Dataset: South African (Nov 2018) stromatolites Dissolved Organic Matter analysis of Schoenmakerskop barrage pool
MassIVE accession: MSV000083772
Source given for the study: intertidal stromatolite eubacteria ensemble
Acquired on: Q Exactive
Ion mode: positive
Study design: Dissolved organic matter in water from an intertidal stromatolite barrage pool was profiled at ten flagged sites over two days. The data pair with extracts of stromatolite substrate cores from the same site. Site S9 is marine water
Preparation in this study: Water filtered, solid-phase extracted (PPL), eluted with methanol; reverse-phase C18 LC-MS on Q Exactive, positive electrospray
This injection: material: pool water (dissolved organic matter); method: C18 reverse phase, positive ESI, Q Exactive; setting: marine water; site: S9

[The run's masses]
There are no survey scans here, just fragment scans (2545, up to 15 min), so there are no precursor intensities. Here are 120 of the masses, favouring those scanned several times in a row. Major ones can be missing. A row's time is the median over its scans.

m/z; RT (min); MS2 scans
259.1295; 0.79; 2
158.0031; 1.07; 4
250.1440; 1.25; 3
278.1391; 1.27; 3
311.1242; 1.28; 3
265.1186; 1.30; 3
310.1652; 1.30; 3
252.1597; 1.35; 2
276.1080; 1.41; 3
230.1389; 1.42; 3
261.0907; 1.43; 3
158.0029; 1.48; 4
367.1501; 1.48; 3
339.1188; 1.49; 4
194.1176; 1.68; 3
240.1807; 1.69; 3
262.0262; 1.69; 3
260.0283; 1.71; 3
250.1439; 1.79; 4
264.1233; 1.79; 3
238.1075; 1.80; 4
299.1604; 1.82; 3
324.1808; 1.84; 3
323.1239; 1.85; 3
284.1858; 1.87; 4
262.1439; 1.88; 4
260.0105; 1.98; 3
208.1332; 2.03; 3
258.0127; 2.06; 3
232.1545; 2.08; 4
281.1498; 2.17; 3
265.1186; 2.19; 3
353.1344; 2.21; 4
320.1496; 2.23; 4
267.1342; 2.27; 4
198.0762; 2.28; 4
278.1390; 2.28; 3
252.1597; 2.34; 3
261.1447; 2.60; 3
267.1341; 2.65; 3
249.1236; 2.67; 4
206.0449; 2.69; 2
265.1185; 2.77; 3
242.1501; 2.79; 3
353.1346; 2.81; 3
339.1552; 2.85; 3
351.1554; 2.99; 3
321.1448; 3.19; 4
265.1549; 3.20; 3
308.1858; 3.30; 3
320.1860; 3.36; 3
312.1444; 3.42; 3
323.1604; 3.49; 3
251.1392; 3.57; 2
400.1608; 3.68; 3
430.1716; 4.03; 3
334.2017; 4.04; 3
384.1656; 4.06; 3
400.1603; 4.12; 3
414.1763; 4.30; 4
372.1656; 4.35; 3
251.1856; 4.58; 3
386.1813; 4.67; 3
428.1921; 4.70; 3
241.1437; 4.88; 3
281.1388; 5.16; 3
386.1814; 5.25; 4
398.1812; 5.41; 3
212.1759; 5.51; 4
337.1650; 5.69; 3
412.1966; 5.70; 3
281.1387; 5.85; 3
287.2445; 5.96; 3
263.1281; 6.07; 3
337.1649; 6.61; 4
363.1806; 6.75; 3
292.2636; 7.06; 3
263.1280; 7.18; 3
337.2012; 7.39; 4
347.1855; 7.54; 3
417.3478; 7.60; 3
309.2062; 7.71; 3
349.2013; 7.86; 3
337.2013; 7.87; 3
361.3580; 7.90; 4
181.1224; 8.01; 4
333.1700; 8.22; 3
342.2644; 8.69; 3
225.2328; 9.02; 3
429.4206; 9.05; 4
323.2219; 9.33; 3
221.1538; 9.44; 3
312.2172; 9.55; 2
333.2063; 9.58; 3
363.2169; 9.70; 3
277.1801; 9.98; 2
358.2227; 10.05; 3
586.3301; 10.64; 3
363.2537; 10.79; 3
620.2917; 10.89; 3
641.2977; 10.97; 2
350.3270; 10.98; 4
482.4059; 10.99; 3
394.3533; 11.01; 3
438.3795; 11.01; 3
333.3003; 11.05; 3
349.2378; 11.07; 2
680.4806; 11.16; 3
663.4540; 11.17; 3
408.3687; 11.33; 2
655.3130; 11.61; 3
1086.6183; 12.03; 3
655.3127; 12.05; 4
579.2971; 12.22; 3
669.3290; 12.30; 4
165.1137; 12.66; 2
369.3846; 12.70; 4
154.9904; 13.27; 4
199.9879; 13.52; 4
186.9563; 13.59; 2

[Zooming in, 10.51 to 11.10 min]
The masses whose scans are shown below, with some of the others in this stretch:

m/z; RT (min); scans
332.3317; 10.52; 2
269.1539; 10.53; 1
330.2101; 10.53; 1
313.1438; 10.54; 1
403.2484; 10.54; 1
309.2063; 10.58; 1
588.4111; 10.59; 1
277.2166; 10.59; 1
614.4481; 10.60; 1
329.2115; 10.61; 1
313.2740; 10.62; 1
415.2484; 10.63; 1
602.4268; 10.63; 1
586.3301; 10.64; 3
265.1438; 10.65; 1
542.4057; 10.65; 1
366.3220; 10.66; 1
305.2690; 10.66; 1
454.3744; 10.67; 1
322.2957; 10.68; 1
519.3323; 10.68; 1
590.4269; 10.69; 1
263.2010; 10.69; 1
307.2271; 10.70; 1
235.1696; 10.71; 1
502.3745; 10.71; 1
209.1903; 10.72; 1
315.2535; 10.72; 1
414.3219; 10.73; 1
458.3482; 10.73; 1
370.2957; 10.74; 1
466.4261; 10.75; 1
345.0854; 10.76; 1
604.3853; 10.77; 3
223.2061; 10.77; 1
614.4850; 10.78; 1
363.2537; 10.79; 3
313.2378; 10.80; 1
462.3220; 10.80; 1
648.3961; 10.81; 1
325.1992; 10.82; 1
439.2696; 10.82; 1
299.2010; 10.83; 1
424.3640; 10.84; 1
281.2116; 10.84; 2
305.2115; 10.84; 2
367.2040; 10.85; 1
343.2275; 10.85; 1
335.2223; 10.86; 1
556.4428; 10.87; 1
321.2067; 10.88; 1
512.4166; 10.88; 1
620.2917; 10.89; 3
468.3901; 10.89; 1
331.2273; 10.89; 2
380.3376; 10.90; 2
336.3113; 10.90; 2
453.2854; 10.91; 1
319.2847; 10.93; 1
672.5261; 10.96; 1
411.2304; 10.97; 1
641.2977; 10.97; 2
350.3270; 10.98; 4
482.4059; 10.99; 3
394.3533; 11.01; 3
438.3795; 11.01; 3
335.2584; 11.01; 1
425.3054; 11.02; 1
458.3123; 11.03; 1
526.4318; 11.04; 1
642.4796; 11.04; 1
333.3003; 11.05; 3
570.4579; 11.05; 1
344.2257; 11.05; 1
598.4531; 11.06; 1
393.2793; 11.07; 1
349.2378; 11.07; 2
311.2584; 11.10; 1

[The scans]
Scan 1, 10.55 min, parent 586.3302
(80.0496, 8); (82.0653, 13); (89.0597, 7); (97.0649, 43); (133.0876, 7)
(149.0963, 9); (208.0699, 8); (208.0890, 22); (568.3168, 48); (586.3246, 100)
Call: Fragments with one fitting formula: 149.0963 C10H13O+, 97.0649 C6H9O+, 89.0597 C4H9O2+, 82.0653 C5H8N+, 80.0496 C5H6N+. Often a marker: 89.0597 (polyethylene glycol unit); isomers are possible.

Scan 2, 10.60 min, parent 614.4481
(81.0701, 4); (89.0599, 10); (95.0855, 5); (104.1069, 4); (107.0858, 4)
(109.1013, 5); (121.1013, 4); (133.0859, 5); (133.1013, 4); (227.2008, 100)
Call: [M+NH4]+ of C30H60O11; a weak lead is CCCCCCCCCCCC(=O)OCCOCCOCCOCCOCCOCCOCCOCCOCCO or something close to it. Confidence 0.51.
Possible structures for C30H60O11 [M+NH4]+ (probability):
  CCCCCCCCCCCC(=O)OCCOCCOCCOCCOCCOCCOCCOCCOCCO (29%)
  something else (71%)

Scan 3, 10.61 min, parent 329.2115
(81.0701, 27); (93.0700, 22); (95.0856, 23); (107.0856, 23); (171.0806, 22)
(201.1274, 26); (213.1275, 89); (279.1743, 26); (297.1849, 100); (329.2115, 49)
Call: The ion is C21H29O3+. Confidence 1.00.

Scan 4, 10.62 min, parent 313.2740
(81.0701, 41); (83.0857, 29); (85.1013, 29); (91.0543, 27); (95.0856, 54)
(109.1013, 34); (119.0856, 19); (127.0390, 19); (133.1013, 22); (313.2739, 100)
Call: The ion is C19H37O3+. Confidence 1.00.

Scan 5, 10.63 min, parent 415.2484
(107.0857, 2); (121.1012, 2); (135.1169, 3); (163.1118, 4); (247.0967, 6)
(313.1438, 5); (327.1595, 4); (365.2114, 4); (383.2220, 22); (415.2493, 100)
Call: The ion is C25H35O5+. Confidence 0.99.

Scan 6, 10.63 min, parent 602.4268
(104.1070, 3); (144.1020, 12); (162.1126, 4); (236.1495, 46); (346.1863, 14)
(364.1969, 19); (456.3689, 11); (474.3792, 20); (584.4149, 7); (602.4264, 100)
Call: Mass differences fit H2O to 584.4149, C6H10O4 to 456.3689. Best ion formula, uncertain: C32H60NO9+.

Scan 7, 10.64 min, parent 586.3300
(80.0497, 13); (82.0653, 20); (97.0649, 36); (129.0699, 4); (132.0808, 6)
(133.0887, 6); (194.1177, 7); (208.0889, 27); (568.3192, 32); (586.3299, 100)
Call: Mass differences fit H2O to 568.3192. Fragments with one fitting formula: 132.0808 C9H10N+, 129.0699 C10H9+, 97.0649 C6H9O+, 82.0653 C5H8N+, 80.0497 C5H6N+. Tentative formulas, best first: C33H49NO6P+, score 0.83.

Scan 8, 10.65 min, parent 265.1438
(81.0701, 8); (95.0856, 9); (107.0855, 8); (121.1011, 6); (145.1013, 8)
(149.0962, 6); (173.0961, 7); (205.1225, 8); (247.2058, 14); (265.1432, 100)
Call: Mass differences fit C2H4O2 to 205.1225. Assigned product ions: 145.1013 C11H13+, 95.0856 C7H11+, 81.0701 C6H9+. The ion is C15H21O4+. Confidence 1.00.
Possible structures for C15H22O5 [M+H-H2O]+ (probability):
  artemisinin, CC1CCC2C(C)C(=O)OC3OC4(C)CCC1C32OO4 (12%)
  something else (88%)

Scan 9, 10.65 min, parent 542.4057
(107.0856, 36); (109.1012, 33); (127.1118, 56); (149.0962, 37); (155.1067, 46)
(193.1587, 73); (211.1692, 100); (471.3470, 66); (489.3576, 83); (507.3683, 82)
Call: Assigned product ions: 489.3576 C30H49O5+, 211.1692 C13H23O2+. Likely formula C30H52O7 ([M+NH4]+, ion C30H56NO7+). Confidence 0.97. Likely class: Prenol lipids.

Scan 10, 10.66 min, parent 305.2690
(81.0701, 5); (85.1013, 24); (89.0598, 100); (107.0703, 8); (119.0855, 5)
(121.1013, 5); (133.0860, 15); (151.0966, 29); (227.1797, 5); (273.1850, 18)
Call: Peaks explained: 151.0966 C6H15O4+, 121.1013 C9H13+, 107.0703 C4H11O3+, 85.1013 C6H13+. [M+H]+ of C17H36O4; a weak lead is 2-[2-(2-undecoxyethoxy)ethoxy]ethanol, CCCCCCCCCCCOCCOCCOCCO or something close to it. Confidence 0.68. Likely class: Organooxygen compounds.

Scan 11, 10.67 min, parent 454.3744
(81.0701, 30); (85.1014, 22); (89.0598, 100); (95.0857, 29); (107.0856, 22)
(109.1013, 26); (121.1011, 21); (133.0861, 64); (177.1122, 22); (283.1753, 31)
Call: Likely formula C23H48O7 ([M+NH4]+, ion C23H52NO7+). A better scan would help confirm this. Confidence 0.92.
Possible structures for C23H48O7 [M+NH4]+ (probability):
  CCCCCCCCCCCOCCOCCOCCOCCOCCOCCO (26%)
  something else (74%)

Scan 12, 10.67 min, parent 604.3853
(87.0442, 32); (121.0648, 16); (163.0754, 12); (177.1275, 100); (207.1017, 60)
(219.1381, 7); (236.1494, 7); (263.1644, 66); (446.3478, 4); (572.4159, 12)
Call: Fragments: 263.1644 C16H23O3+, 177.1275 C12H17O+. Likely Cc1cc(CCC(=O)OCCOCCOCCOC(=O)CCc2cc(C)c(O)c(C(C)(C)C)c2)cc(C(C)(C)C)c1O (C34H50O8, [M+NH4]+). Confidence 0.84. Likely class: Benzene and substituted derivatives.
Possible structures for C34H50O8 [M+NH4]+ (probability):
  Cc1cc(CCC(=O)OCCOCCOCCOC(=O)CCc2cc(C)c(O)c(C(C)(C)C)c2)cc(C(C)(C)C)c1O (84%)
  something else (16%)

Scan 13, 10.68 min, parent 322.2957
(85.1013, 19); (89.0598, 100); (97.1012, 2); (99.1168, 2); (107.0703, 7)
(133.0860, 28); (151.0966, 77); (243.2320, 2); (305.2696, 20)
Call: Comes out with scan 10, and the two masses fit one molecule, C17H36O4, as [M+H]+ there and [M+NH4]+ here. Mass differences fit NH3 to 305.2696. Peaks explained: 305.2696 C17H37O4+, 151.0966 C6H15O4+, 85.1013 C6H13+. [M+NH4]+ of C17H36O4; a weak lead is 2-[2-(2-undecoxyethoxy)ethoxy]ethanol, CCCCCCCCCCCOCCOCCOCCO or something close to it. Confidence 0.69. Likely class: Organooxygen compounds.

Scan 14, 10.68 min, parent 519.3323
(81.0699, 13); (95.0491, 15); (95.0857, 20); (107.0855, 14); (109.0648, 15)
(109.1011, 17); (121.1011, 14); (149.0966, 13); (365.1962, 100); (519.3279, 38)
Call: The ion is C30H47O7+. Confidence 1.00.

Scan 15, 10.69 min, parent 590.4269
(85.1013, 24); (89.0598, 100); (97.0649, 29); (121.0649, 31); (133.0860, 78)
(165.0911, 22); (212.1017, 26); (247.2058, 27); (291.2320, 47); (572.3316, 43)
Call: [M+NH4]+ of C31H56O9; a weak lead is CCCCCCCCCc1ccc(OCCOCCOCCOCCOCCOCCOCCOCCO)cc1 or something close to it. Confidence 0.52. Likely class: Phenol ethers.
Possible structures for C31H56O9 [M+NH4]+ (probability):
  CCCCCCCCCc1ccc(OCCOCCOCCOCCOCCOCCOCCOCCO)cc1 (30%)
  CCCCCCC(C)(C)c1ccc(OCCOCCOCCOCCOCCOCCOCCOCCO)cc1 (20%)
  something else (50%)

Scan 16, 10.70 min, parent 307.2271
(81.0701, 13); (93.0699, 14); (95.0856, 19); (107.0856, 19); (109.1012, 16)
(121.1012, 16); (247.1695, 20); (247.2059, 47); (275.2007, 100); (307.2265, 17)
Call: Assigned product ions: 275.2007 C18H27O2+, 247.2059 C17H27O+, 107.0856 C8H11+, 95.0856 C7H11+. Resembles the [M+H-2H2O]+ spectrum of FA 18:2;O3 (m/z 293.2111); the precursor differs by +CH2. That gives C19H31O3+. Probably one more CH2 (methylated form or homolog); the site is not known. The scaffold is a hypothesis.

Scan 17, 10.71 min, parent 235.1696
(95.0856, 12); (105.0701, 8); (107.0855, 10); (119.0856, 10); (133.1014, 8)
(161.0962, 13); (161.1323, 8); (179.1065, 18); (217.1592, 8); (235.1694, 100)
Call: The ion is C15H23O2+. Confidence 1.00.

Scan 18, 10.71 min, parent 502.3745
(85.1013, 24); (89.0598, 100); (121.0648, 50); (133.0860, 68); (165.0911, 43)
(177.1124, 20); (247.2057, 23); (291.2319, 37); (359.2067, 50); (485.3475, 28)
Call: Mass differences fit NH3 to 485.3475. Likely formula C27H48O7 ([M+NH4]+, ion C27H52NO7+). Confidence 0.99. Likely class: Benzene and substituted derivatives.
Possible structures for C27H48O7 [M+NH4]+ (probability):
  CCCCCCC(C)(C)c1ccc(OCCOCCOCCOCCOCCOCCO)cc1 (21%)
  CCCCCCCCCc1ccc(OCCOCCOCCOCCOCCOCCO)cc1 (14%)
  something else (65%)

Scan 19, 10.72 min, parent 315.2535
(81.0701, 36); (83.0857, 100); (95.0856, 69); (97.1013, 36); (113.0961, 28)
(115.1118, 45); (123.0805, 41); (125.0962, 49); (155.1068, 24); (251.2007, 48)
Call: Peaks explained: 125.0962 C8H13O+, 95.0856 C7H11+, 83.0857 C6H11+. Likely formula C18H34O4 ([M+H]+, ion C18H35O4+). Confidence 0.86.

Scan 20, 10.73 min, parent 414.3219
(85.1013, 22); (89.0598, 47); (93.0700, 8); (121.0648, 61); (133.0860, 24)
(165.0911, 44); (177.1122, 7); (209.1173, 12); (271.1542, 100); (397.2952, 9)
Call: Likely formula C23H40O5 ([M+NH4]+, ion C23H44NO5+). Confidence 1.00.

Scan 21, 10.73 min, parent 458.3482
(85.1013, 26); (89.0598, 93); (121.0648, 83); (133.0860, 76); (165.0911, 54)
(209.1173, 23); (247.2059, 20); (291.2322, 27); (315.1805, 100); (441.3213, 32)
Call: Mass differences fit NH3 to 441.3213. Assigned product ions: 315.1805 C16H27O6+, 165.0911 C10H13O2+, 121.0648 C8H9O+. Likely formula C25H44O6 ([M+NH4]+, ion C25H48NO6+). Confidence 0.99. Likely class: Benzene and substituted derivatives.
Possible structures for C25H44O6 [M+NH4]+ (probability):
  CCCCCCC(C)(C)c1ccc(OCCOCCOCCOCCOCCO)cc1 (28%)
  CCCCCCCCCc1ccc(OCCOCCOCCOCCOCCO)cc1 (14%)
  something else (58%)

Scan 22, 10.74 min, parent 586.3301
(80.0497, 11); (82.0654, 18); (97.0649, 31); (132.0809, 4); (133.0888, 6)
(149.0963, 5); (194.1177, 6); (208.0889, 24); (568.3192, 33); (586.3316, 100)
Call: Mass differences fit H2O to 568.3192. Tentative formulas, best first: C33H49NO6P+, score 0.84. Under C33H49NO6P+: fragments: 568.3192 C33H47NO5P+, 97.0649 C6H9O+.

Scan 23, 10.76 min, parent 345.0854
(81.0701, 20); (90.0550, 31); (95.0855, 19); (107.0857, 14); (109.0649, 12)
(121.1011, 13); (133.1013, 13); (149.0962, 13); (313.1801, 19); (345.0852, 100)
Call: Fragments with one fitting formula: 121.1011 C9H13+, 107.0857 C8H11+, 95.0855 C7H11+, 90.0550 C3H8NO2+, 81.0701 C6H9+.

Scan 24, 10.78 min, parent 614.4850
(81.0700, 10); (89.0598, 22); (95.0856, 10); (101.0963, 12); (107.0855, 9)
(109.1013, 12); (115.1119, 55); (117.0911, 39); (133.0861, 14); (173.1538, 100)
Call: Fragments: 173.1538 C10H21O2+, 115.1119 C7H15O+. Likely formula C31H64O10 ([M+NH4]+, ion C31H68NO10+). Confidence 0.91. Likely class: Organooxygen compounds.
Possible structures for C31H64O10 [M+NH4]+ (probability):
  CCCCOCC(C)OCC(C)OCC(C)OCC(C)OCC(C)OCC(C)OCC(C)OCC(C)OCC(C)O (43%)
  CCCCOC(C)COC(C)COC(C)COC(C)COC(C)COC(C)COC(C)COC(C)COC(C)CO (14%)
  something else (43%)

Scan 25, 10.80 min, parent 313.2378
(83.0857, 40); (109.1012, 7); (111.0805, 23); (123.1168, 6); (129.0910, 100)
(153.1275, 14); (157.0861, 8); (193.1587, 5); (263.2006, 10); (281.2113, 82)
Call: Likely formula C18H32O4 ([M+H]+, ion C18H33O4+). Confidence 0.86.

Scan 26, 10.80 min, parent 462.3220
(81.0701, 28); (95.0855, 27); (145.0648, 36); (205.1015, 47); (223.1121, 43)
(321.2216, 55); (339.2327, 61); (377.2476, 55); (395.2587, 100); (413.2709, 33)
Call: Peaks explained: 395.2587 C26H35O3+, 377.2476 C26H33O2+. Likely formula C27H40O5 ([M+NH4]+, ion C27H44NO5+). Confidence 0.91.

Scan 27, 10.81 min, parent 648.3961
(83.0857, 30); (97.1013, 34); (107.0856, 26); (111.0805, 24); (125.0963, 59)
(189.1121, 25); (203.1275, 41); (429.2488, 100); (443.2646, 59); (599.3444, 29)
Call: Peaks explained: 443.2646 C23H39O8+, 429.2488 C22H37O8+, 125.0963 C8H13O+. Likely formula C32H54O12 ([M+NH4]+, ion C32H58NO12+). Confidence 0.96.

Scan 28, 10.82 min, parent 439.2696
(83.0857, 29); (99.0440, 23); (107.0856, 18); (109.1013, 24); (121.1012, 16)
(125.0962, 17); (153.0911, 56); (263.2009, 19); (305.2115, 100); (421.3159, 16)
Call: The ion is C24H39O7+. Confidence 0.95.

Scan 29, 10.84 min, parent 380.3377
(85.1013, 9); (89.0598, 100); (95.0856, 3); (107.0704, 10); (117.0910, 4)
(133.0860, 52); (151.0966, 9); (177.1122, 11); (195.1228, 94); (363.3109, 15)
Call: Mass differences fit NH3 to 363.3109. Likely 3,6,9,12-Tetraoxatetracosan-1-ol, CCCCCCCCCCCCOCCOCCOCCOCCO or a close isomer (C20H42O5, [M+NH4]+). Confidence 0.82. Likely class: Organooxygen compounds.

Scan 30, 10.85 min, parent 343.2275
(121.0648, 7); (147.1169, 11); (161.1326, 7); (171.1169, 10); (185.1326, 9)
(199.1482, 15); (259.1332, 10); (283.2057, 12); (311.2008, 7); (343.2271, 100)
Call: The ion is C22H31O3+. Confidence 1.00.

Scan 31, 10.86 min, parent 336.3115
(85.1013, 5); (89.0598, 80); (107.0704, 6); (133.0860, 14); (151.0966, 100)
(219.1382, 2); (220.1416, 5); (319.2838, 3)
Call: Assigned product ions: 151.0966 C6H15O4+, 107.0704 C4H11O3+, 85.1013 C6H13+. Likely Triethylene Glycol Monododecyl Ether, CCCCCCCCCCCCOCCOCCOCCO or a close isomer (C18H38O4, [M+NH4]+). Confidence 0.71. Likely class: Organooxygen compounds.

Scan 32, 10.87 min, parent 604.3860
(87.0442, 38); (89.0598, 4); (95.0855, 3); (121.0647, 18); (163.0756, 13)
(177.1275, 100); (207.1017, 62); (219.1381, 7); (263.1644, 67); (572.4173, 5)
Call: Assigned product ions: 263.1644 C16H23O3+, 207.1017 C12H15O3+, 177.1275 C12H17O+, 163.0756 C10H11O2+, 121.0647 C8H9O+, 87.0442 C4H7O2+. Likely Cc1cc(CCC(=O)OCCOCCOCCOC(=O)CCc2cc(C)c(O)c(C(C)(C)C)c2)cc(C(C)(C)C)c1O (C34H50O8, [M+NH4]+). Confidence 0.83. Likely class: Benzene and substituted derivatives.
Possible structures for C34H50O8 [M+NH4]+ (probability):
  Cc1cc(CCC(=O)OCCOCCOCCOC(=O)CCc2cc(C)c(O)c(C(C)(C)C)c2)cc(C(C)(C)C)c1O (83%)
  something else (17%)

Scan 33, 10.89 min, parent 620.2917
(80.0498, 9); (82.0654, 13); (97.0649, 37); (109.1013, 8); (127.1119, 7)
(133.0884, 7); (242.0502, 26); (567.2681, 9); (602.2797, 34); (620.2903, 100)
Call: Mass differences fit H2O to 602.2797. Tentative formulas, best first: C28H46NO14+, score 0.77; C32H48NO7P2+, score 0.22. Under C28H46NO14+: assigned ions: 602.2797 C28H44NO13+, 242.0502 C6H12NO9+, 97.0649 C6H9O+, 82.0654 C5H8N+.

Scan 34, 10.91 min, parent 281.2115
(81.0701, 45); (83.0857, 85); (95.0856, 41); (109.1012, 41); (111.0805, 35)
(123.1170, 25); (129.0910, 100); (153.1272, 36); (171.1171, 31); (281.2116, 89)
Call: Assigned ions: 129.0910 C7H13O2+, 95.0856 C7H11+, 83.0857 C6H11+, 81.0701 C6H9+. The ion is C17H29O3+. Confidence 1.00.

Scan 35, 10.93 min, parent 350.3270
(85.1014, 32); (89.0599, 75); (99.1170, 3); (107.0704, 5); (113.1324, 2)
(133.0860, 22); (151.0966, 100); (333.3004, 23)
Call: Mass differences fit NH3 to 333.3004. Peaks explained: 151.0966 C6H15O4+, 85.1014 C6H13+. [M+NH4]+ of C19H40O4; a weak lead is 2-[2-(2-tridecoxyethoxy)ethoxy]ethanol, CCCCCCCCCCCCCOCCOCCOCCO or something close to it. Confidence 0.57. Likely class: Organooxygen compounds.

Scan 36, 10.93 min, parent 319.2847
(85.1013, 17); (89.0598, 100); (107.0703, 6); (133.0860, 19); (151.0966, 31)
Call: Appears at about the same time as scan 31, and the two masses fit one molecule, C18H38O4, as [M+NH4]+ there and [M+H]+ here. Triethylene Glycol Monododecyl Ether, C18H38O4, [M+H]+, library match (level 2). SMILES CCCCCCCCCCCCOCCOCCOCCO Chain isomers are possible.

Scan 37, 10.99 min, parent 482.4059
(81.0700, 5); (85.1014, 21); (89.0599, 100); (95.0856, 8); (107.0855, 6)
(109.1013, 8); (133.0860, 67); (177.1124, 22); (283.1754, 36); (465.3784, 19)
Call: Mass differences fit NH3 to 465.3784. Likely formula C25H52O7 ([M+NH4]+, ion C25H56NO7+). Confidence 0.81.
Possible structures for C25H52O7 [M+NH4]+ (probability):
  CCCCCCCCCCCCCOCCOCCOCCOCCOCCOCCO (13%)
  CCCCCCCCCCCC(C)OCCOCCOCCOCCOCCOCCO (in silico) (7%)
  something else (80%)

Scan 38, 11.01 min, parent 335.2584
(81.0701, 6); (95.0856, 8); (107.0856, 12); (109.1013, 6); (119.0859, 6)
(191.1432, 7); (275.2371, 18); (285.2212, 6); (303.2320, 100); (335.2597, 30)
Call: Fragments: 303.2320 C20H31O2+, 275.2371 C19H31O+, 107.0856 C8H11+, 95.0856 C7H11+. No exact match. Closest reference: 6-Oxocativic acid, CC1=CC(=O)C2C(C)(C)CCCC2(C)C1CCC(C)CC(=O)O ([M+H]+ 321.2424), shifted by +14.0157 (+CH2). Formula C21H34O3, [M+H]+. Probably one more CH2 (methylated form or homolog); the site is not known. The formula is firmer than the structure.

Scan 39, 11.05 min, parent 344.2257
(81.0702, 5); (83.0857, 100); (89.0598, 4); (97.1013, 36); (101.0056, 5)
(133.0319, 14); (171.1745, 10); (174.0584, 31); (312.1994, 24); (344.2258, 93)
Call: Assigned product ions: 312.1994 C17H30NO2S+, 174.0584 C7H12NO2S+, 97.1013 C7H13+, 83.0857 C6H11+. The ion is C18H34NO3S+. Confidence 0.99. Likely class: Carboxylic acids and derivatives.

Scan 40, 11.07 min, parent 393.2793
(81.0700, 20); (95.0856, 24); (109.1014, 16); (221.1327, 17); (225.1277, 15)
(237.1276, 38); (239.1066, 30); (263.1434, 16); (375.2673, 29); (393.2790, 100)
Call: The ion is C27H37O2+. Confidence 0.97.

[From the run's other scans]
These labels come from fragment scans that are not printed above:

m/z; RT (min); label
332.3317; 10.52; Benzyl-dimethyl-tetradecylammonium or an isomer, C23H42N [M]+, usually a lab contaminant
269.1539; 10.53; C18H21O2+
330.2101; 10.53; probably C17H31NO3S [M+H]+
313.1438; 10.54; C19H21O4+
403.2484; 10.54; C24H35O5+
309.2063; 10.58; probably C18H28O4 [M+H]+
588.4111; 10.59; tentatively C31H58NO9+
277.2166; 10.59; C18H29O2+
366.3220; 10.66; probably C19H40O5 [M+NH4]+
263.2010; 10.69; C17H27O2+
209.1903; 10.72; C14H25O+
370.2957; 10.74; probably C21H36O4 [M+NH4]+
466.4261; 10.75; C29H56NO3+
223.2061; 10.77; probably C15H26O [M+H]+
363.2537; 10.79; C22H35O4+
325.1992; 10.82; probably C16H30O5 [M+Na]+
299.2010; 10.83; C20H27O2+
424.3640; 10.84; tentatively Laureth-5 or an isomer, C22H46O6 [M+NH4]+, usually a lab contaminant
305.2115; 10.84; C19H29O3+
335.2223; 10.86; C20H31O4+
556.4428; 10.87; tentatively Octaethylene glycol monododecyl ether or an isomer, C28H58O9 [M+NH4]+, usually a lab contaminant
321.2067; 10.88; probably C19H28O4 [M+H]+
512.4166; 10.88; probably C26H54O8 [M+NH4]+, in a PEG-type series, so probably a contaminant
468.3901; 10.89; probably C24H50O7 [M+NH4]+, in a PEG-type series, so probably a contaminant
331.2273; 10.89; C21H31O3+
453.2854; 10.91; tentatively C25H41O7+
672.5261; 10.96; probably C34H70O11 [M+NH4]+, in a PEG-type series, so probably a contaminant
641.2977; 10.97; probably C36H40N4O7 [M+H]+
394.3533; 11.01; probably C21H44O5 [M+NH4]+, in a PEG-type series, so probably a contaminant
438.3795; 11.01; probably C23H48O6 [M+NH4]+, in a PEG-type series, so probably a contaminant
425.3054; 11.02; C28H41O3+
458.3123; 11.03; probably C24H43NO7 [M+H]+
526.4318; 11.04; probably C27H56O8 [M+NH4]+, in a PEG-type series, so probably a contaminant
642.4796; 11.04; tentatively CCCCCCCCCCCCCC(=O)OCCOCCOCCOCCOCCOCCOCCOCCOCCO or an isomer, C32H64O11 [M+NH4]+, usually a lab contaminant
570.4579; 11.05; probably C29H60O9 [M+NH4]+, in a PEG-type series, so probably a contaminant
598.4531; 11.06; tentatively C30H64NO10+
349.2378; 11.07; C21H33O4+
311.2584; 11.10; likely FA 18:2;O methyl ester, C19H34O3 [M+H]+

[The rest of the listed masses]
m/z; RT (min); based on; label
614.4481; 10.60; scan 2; tentatively CCCCCCCCCCCC(=O)OCCOCCOCCOCCOCCOCCOCCOCCOCCO or an isomer, C30H60O11 [M+NH4]+, usually a lab contaminant
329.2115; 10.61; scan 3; C21H29O3+
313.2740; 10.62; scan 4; C19H37O3+
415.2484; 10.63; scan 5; C25H35O5+
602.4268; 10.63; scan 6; tentatively C32H60NO9+
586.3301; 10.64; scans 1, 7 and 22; unknown
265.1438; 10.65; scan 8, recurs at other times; C15H21O4+ (perhaps background, or a peak's tail)
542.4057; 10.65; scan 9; probably C30H52O7 [M+NH4]+
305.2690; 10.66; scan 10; tentatively 2-[2-(2-undecoxyethoxy)ethoxy]ethanol or an isomer, C17H36O4 [M+H]+, usually a lab contaminant
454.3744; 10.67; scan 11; probably C23H48O7 [M+NH4]+
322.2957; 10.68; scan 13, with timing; probably [M+NH4]+ of the molecule that gives 305.2690 (tentatively 2-[2-(2-undecoxyethoxy)ethoxy]ethanol or an isomer), usually a lab contaminant
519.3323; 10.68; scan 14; C30H47O7+
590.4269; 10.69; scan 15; tentatively CCCCCCCCCc1ccc(OCCOCCOCCOCCOCCOCCOCCOCCO)cc1 or an isomer, C31H56O9 [M+NH4]+, usually a lab contaminant
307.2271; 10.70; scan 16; C19H31O3+
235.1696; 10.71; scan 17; C15H23O2+
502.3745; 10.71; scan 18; probably C27H48O7 [M+NH4]+
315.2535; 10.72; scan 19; probably C18H34O4 [M+H]+
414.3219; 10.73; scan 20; probably C23H40O5 [M+NH4]+
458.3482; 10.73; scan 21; probably C25H44O6 [M+NH4]+
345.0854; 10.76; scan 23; unknown
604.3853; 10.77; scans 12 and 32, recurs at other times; likely Cc1cc(CCC(=O)OCCOCCOCCOC(=O)CCc2cc(C)c(O)c(C(C)(C)C)c2)cc(C(C)(C)C)c1O, C34H50O8 [M+NH4]+, usually a lab contaminant (perhaps background, or a peak's tail)
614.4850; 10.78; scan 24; probably C31H64O10 [M+NH4]+, in a PEG-type series, so probably a contaminant
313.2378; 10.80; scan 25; probably C18H32O4 [M+H]+
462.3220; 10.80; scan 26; probably C27H40O5 [M+NH4]+
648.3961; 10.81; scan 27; probably C32H54O12 [M+NH4]+
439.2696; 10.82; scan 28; C24H39O7+
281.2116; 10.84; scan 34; C17H29O3+
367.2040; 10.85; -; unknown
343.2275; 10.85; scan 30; C22H31O3+
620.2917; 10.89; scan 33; unknown
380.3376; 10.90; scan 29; likely 3,6,9,12-Tetraoxatetracosan-1-ol or an isomer, C20H42O5 [M+NH4]+, usually a lab contaminant
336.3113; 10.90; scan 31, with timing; probably [M+NH4]+ of the molecule that gives 319.2847 (putatively Triethylene Glycol Monododecyl Ether or an isomer), usually a lab contaminant
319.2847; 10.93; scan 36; putatively Triethylene Glycol Monododecyl Ether or an isomer, C18H38O4 [M+H]+, usually a lab contaminant
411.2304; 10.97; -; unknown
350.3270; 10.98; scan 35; tentatively 2-[2-(2-tridecoxyethoxy)ethoxy]ethanol or an isomer, C19H40O4 [M+NH4]+, usually a lab contaminant
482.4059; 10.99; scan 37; probably C25H52O7 [M+NH4]+, in a PEG-type series, so probably a contaminant
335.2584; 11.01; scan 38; probably C21H34O3 [M+H]+
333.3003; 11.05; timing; probably [M+H]+ of the molecule that gives 350.3270 (tentatively 2-[2-(2-tridecoxyethoxy)ethoxy]ethanol or an isomer), usually a lab contaminant
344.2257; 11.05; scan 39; C18H34NO3S+
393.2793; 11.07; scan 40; C27H37O2+

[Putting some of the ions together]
- At 10.66 min, 2 masses probably come from one molecule, tentatively 2-[2-(2-undecoxyethoxy)ethoxy]ethanol or an isomer (C17H36O4), usually a lab contaminant: 305.2690 [M+H]+ and 322.2957 [M+NH4]+.
- At 10.93 min, 2 masses probably come from one molecule, putatively Triethylene Glycol Monododecyl Ether or an isomer (C18H38O4), usually a lab contaminant: 319.2847 [M+H]+ and 336.3113 [M+NH4]+.
- At 10.98 min, 2 masses probably come from one molecule, tentatively 2-[2-(2-tridecoxyethoxy)ethoxy]ethanol or an isomer (C19H40O4), usually a lab contaminant: 350.3270 [M+NH4]+ and 333.3003 [M+H]+.